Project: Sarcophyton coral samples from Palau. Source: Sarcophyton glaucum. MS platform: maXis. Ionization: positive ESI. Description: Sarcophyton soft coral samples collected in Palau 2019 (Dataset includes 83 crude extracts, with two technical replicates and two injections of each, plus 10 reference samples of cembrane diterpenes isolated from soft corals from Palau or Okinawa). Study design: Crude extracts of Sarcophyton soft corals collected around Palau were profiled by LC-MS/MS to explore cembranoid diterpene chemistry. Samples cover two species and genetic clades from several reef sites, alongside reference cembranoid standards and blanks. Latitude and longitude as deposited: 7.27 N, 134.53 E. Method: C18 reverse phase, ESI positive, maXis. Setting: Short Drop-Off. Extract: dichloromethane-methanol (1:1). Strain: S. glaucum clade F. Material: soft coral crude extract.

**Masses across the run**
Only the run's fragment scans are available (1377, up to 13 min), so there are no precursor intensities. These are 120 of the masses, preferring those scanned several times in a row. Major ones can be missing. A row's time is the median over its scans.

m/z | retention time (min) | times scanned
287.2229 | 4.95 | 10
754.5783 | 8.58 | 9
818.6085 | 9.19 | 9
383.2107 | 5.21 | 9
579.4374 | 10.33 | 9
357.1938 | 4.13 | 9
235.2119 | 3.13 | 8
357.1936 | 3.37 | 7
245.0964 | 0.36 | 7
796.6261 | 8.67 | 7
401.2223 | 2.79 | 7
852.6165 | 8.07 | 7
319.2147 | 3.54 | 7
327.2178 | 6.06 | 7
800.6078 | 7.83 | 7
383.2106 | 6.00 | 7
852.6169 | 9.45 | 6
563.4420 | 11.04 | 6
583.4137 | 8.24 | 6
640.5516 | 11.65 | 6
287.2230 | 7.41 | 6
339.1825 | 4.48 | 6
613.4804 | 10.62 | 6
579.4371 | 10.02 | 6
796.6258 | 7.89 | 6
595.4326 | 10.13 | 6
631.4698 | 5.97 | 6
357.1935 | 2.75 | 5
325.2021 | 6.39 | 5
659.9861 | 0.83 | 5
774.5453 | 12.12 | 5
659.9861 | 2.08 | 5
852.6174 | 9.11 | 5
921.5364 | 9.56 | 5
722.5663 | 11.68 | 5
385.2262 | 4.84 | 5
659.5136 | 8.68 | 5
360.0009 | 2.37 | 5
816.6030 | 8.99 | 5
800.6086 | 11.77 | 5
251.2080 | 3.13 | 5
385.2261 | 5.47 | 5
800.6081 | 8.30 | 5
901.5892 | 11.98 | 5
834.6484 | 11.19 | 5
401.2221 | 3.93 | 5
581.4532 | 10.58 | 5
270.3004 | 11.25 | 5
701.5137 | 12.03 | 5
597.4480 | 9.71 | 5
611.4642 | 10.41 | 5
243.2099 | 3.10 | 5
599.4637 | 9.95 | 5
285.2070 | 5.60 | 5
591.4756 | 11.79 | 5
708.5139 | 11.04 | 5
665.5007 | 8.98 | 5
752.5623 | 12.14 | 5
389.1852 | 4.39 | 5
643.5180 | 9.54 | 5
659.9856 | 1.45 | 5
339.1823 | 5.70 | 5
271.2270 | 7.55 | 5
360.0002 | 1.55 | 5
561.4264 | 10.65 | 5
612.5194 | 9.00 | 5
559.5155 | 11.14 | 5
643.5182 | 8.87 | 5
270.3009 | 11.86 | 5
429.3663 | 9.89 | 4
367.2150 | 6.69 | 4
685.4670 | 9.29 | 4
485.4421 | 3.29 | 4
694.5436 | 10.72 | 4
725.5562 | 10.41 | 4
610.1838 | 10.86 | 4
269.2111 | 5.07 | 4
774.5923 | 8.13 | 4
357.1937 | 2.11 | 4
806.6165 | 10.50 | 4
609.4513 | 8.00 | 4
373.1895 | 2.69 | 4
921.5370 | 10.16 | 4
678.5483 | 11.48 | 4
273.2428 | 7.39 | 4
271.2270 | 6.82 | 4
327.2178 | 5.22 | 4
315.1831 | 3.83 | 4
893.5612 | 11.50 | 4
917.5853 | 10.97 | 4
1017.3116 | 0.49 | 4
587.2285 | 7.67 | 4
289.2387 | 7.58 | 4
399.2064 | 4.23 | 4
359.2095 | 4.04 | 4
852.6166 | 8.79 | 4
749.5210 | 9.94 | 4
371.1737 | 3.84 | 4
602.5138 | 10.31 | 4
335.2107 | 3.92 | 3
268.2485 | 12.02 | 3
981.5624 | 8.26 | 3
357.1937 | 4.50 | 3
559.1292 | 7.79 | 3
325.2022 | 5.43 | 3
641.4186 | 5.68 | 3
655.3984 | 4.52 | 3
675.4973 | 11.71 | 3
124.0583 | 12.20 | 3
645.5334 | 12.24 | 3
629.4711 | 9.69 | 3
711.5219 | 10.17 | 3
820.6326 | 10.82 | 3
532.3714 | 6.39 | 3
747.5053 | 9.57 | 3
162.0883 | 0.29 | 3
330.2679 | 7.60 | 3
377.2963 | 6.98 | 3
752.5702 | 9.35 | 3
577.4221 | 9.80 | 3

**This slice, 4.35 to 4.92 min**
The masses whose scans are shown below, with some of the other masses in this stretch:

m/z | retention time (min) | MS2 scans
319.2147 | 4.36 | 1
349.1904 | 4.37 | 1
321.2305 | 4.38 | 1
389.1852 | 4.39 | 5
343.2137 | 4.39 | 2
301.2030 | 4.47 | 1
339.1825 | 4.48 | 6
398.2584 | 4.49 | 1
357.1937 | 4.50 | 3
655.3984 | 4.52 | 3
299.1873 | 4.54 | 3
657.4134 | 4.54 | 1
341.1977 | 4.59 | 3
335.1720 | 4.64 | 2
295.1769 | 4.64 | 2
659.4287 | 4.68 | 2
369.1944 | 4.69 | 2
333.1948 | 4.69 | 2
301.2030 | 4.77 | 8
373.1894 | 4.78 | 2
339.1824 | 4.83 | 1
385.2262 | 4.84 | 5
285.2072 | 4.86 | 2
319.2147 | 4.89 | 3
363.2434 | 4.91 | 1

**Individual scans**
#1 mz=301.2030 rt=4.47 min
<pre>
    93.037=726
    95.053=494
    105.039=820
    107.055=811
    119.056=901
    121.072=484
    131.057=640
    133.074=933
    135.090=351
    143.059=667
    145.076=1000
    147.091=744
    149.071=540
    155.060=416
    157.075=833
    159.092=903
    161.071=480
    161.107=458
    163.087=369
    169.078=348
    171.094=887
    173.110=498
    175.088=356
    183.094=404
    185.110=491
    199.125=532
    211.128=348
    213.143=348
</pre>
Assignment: Low-mass fragments fit 161.107 C10H13N2+, 159.092 C10H11N2+, 157.075 C10H9N2+, 145.076 C9H9N2+. Often a marker: 159.092 (tryptophan immonium); isomers are possible. Formula: undetermined. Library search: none.

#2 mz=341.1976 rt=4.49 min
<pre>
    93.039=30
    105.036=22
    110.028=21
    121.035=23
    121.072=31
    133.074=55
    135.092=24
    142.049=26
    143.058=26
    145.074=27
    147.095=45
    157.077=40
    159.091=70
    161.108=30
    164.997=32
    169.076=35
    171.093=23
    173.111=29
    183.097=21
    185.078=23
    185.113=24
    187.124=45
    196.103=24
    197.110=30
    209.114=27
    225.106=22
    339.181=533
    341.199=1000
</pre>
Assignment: Candidate ion formulas, none certain: C19H25N4O2+, score 0.26. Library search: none.

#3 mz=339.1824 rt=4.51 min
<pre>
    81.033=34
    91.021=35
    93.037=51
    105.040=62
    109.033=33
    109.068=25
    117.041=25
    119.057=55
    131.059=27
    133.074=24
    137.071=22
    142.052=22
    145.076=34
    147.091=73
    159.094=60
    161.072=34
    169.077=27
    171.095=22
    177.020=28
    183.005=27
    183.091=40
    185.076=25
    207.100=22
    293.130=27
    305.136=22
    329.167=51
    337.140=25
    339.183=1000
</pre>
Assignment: Low-mass fragments fit 145.076 C9H9N2+, 137.071 C7H9N2O+, 81.033 C5H5O+. Formula: undetermined. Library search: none.

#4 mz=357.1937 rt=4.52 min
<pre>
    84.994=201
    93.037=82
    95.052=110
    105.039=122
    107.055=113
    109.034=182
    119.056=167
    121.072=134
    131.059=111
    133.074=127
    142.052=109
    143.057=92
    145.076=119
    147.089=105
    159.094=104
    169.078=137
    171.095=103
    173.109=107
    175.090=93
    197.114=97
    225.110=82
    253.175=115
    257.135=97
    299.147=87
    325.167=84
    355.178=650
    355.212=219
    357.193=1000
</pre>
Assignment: Neutral losses: CH4O to 325.167. Low-mass fragments fit 145.076 C9H9N2+. Formula: undetermined. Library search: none.

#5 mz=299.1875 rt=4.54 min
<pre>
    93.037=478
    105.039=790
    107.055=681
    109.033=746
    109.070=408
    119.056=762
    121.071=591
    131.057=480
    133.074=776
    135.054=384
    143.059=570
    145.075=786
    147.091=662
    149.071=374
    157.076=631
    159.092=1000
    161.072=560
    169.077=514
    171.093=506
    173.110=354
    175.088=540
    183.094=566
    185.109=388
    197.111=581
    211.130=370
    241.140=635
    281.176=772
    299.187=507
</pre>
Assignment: Neutral losses: H2O to 281.176. Low-mass fragments fit 159.092 C10H11N2+, 157.076 C10H9N2+, 147.091 C9H11N2+. Often a marker: 159.092 (tryptophan immonium); isomers are possible. Formula: undetermined. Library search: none.

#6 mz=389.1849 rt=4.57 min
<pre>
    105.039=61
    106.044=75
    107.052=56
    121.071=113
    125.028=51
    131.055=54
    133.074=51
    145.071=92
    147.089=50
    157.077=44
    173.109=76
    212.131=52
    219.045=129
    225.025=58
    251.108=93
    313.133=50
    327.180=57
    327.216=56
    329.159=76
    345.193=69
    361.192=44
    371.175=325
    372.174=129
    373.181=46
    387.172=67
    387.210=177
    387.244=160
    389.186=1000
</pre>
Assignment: Neutral losses: H2O to 371.175. Formula: undetermined. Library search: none.

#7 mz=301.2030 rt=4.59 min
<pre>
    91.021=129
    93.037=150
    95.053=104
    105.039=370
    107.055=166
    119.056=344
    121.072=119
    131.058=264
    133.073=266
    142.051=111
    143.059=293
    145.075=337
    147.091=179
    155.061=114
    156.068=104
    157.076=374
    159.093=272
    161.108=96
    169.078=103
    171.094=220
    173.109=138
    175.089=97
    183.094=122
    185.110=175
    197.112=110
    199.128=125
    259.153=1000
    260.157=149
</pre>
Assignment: Low-mass fragments fit 161.108 C10H13N2+, 157.076 C10H9N2+, 155.061 C10H7N2+. Formula: undetermined. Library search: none.

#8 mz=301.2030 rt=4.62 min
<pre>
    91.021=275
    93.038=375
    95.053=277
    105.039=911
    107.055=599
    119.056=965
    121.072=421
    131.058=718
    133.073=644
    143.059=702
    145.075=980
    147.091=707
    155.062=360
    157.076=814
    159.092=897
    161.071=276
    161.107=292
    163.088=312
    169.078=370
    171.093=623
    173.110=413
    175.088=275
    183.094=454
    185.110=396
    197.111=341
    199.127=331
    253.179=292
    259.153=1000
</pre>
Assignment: Low-mass fragments fit 161.107 C10H13N2+, 159.092 C10H11N2+, 157.076 C10H9N2+. Often a marker: 159.092 (tryptophan immonium); isomers are possible. Formula: undetermined. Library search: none.

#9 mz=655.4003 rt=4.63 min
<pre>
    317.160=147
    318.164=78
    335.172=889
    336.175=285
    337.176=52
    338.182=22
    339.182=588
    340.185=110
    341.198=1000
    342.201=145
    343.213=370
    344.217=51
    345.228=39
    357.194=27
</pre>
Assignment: Ion formula probably C40H56NaO6+.

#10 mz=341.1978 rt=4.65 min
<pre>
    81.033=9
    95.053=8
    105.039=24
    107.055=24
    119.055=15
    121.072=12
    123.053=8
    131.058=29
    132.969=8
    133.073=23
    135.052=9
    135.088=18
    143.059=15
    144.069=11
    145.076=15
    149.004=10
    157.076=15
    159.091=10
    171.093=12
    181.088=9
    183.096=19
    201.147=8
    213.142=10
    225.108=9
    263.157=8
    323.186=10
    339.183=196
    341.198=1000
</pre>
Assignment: Ion formula probably C18H29O6+. Possibly formed in the source.

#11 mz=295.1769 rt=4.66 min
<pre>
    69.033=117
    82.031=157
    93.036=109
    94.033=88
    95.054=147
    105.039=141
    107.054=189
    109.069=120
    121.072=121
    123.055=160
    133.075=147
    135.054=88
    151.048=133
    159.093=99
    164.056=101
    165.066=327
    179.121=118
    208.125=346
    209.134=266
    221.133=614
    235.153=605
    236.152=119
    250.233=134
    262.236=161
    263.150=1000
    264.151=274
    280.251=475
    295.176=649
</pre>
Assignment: Neutral losses: CH4O to 263.150. Low-mass fragments fit 69.033 C4H5O+. Formula: undetermined. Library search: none.

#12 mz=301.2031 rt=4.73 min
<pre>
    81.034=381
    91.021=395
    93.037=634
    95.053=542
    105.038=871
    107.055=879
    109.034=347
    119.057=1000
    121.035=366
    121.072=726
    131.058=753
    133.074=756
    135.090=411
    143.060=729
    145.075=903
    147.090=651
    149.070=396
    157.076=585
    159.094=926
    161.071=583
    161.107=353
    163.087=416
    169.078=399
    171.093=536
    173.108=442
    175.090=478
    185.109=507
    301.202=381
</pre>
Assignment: Low-mass fragments fit 173.108 C11H13N2+, 161.107 C10H13N2+, 157.076 C10H9N2+. Formula: undetermined. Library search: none.

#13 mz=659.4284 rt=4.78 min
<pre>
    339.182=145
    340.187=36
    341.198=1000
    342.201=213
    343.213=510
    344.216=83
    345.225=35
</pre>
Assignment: Ion formula probably C40H60NaO6+. This ion alone may not settle the call.

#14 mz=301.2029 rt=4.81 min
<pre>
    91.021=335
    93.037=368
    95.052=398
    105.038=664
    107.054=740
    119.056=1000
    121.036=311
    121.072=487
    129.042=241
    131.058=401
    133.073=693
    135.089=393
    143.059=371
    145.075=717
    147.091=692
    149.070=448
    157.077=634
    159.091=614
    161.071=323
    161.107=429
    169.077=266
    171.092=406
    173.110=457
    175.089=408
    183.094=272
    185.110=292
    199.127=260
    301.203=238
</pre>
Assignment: Low-mass fragments fit 171.092 C11H11N2+, 161.107 C10H13N2+. Formula: undetermined. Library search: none.

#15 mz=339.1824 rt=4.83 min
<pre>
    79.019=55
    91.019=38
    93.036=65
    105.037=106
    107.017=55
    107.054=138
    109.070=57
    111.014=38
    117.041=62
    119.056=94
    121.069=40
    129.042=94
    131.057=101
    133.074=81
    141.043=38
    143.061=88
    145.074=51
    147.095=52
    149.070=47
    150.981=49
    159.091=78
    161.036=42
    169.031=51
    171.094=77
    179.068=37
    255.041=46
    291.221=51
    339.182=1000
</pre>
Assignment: Ion formula probably C18H27O6+. Possibly formed in the source.

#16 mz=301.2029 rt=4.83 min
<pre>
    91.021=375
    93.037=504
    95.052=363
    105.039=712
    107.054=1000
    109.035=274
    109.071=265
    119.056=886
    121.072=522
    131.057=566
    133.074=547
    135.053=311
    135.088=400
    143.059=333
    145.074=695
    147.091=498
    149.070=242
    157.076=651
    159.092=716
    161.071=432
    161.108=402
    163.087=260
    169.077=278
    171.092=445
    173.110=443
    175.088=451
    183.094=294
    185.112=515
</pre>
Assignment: Low-mass fragments fit 157.076 C10H9N2+. Formula: undetermined. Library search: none.

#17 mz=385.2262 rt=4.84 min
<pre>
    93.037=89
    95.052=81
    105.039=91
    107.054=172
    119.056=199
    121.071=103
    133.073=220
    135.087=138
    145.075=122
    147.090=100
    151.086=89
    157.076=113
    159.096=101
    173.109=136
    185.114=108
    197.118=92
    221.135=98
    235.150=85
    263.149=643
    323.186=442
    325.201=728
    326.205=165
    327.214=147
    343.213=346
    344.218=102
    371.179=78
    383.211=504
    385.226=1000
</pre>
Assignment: Low-mass fragments fit 157.076 C10H9N2+. Formula: undetermined. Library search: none.

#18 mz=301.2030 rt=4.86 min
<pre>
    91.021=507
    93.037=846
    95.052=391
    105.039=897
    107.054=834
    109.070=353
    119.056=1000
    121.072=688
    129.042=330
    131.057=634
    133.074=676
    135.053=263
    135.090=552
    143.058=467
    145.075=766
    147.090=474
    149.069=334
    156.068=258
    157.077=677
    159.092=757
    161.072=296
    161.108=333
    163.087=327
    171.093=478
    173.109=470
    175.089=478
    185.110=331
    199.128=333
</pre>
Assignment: Low-mass fragments fit 161.108 C10H13N2+, 159.092 C10H11N2+. Often a marker: 159.092 (tryptophan immonium); isomers are possible. Formula: undetermined. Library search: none.

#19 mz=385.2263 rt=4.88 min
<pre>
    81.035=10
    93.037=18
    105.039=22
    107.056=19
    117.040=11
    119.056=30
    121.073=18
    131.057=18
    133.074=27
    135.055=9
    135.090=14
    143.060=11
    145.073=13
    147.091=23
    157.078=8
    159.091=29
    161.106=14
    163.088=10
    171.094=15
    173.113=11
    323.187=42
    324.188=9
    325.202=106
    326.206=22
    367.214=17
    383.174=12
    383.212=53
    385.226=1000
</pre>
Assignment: Low-mass fragments fit 147.091 C9H11N2+, 143.060 C9H7N2+. Formula: undetermined. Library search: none.

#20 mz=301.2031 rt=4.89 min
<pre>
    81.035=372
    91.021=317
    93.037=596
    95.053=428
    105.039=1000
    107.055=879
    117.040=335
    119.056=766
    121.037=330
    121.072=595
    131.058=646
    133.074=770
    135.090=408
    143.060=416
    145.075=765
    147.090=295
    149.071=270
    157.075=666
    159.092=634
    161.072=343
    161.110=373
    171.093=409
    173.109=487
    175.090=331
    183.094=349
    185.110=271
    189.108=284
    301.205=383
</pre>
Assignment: Low-mass fragments fit 159.092 C10H11N2+, 157.075 C10H9N2+. Often a marker: 159.092 (tryptophan immonium); isomers are possible. Formula: undetermined. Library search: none.

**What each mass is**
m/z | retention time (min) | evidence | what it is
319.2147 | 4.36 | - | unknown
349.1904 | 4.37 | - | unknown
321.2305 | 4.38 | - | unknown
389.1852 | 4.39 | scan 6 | unknown
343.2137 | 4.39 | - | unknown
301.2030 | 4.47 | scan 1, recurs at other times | unknown (perhaps background, or a peak's tail)
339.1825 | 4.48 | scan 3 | unknown
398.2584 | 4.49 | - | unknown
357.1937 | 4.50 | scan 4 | unknown
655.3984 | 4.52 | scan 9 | tentatively C40H56NaO6+
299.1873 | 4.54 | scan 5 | unknown
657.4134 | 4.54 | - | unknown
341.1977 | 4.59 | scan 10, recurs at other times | tentatively C18H29O6+ (perhaps background, or a peak's tail)
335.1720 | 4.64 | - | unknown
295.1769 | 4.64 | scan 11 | unknown
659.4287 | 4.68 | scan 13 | tentatively C40H60NaO6+
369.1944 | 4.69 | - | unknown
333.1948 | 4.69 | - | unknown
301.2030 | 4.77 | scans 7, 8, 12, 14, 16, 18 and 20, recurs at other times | unknown (perhaps background, or a peak's tail)
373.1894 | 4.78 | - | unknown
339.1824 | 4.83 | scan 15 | tentatively C18H27O6+
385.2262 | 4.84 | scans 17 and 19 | unknown
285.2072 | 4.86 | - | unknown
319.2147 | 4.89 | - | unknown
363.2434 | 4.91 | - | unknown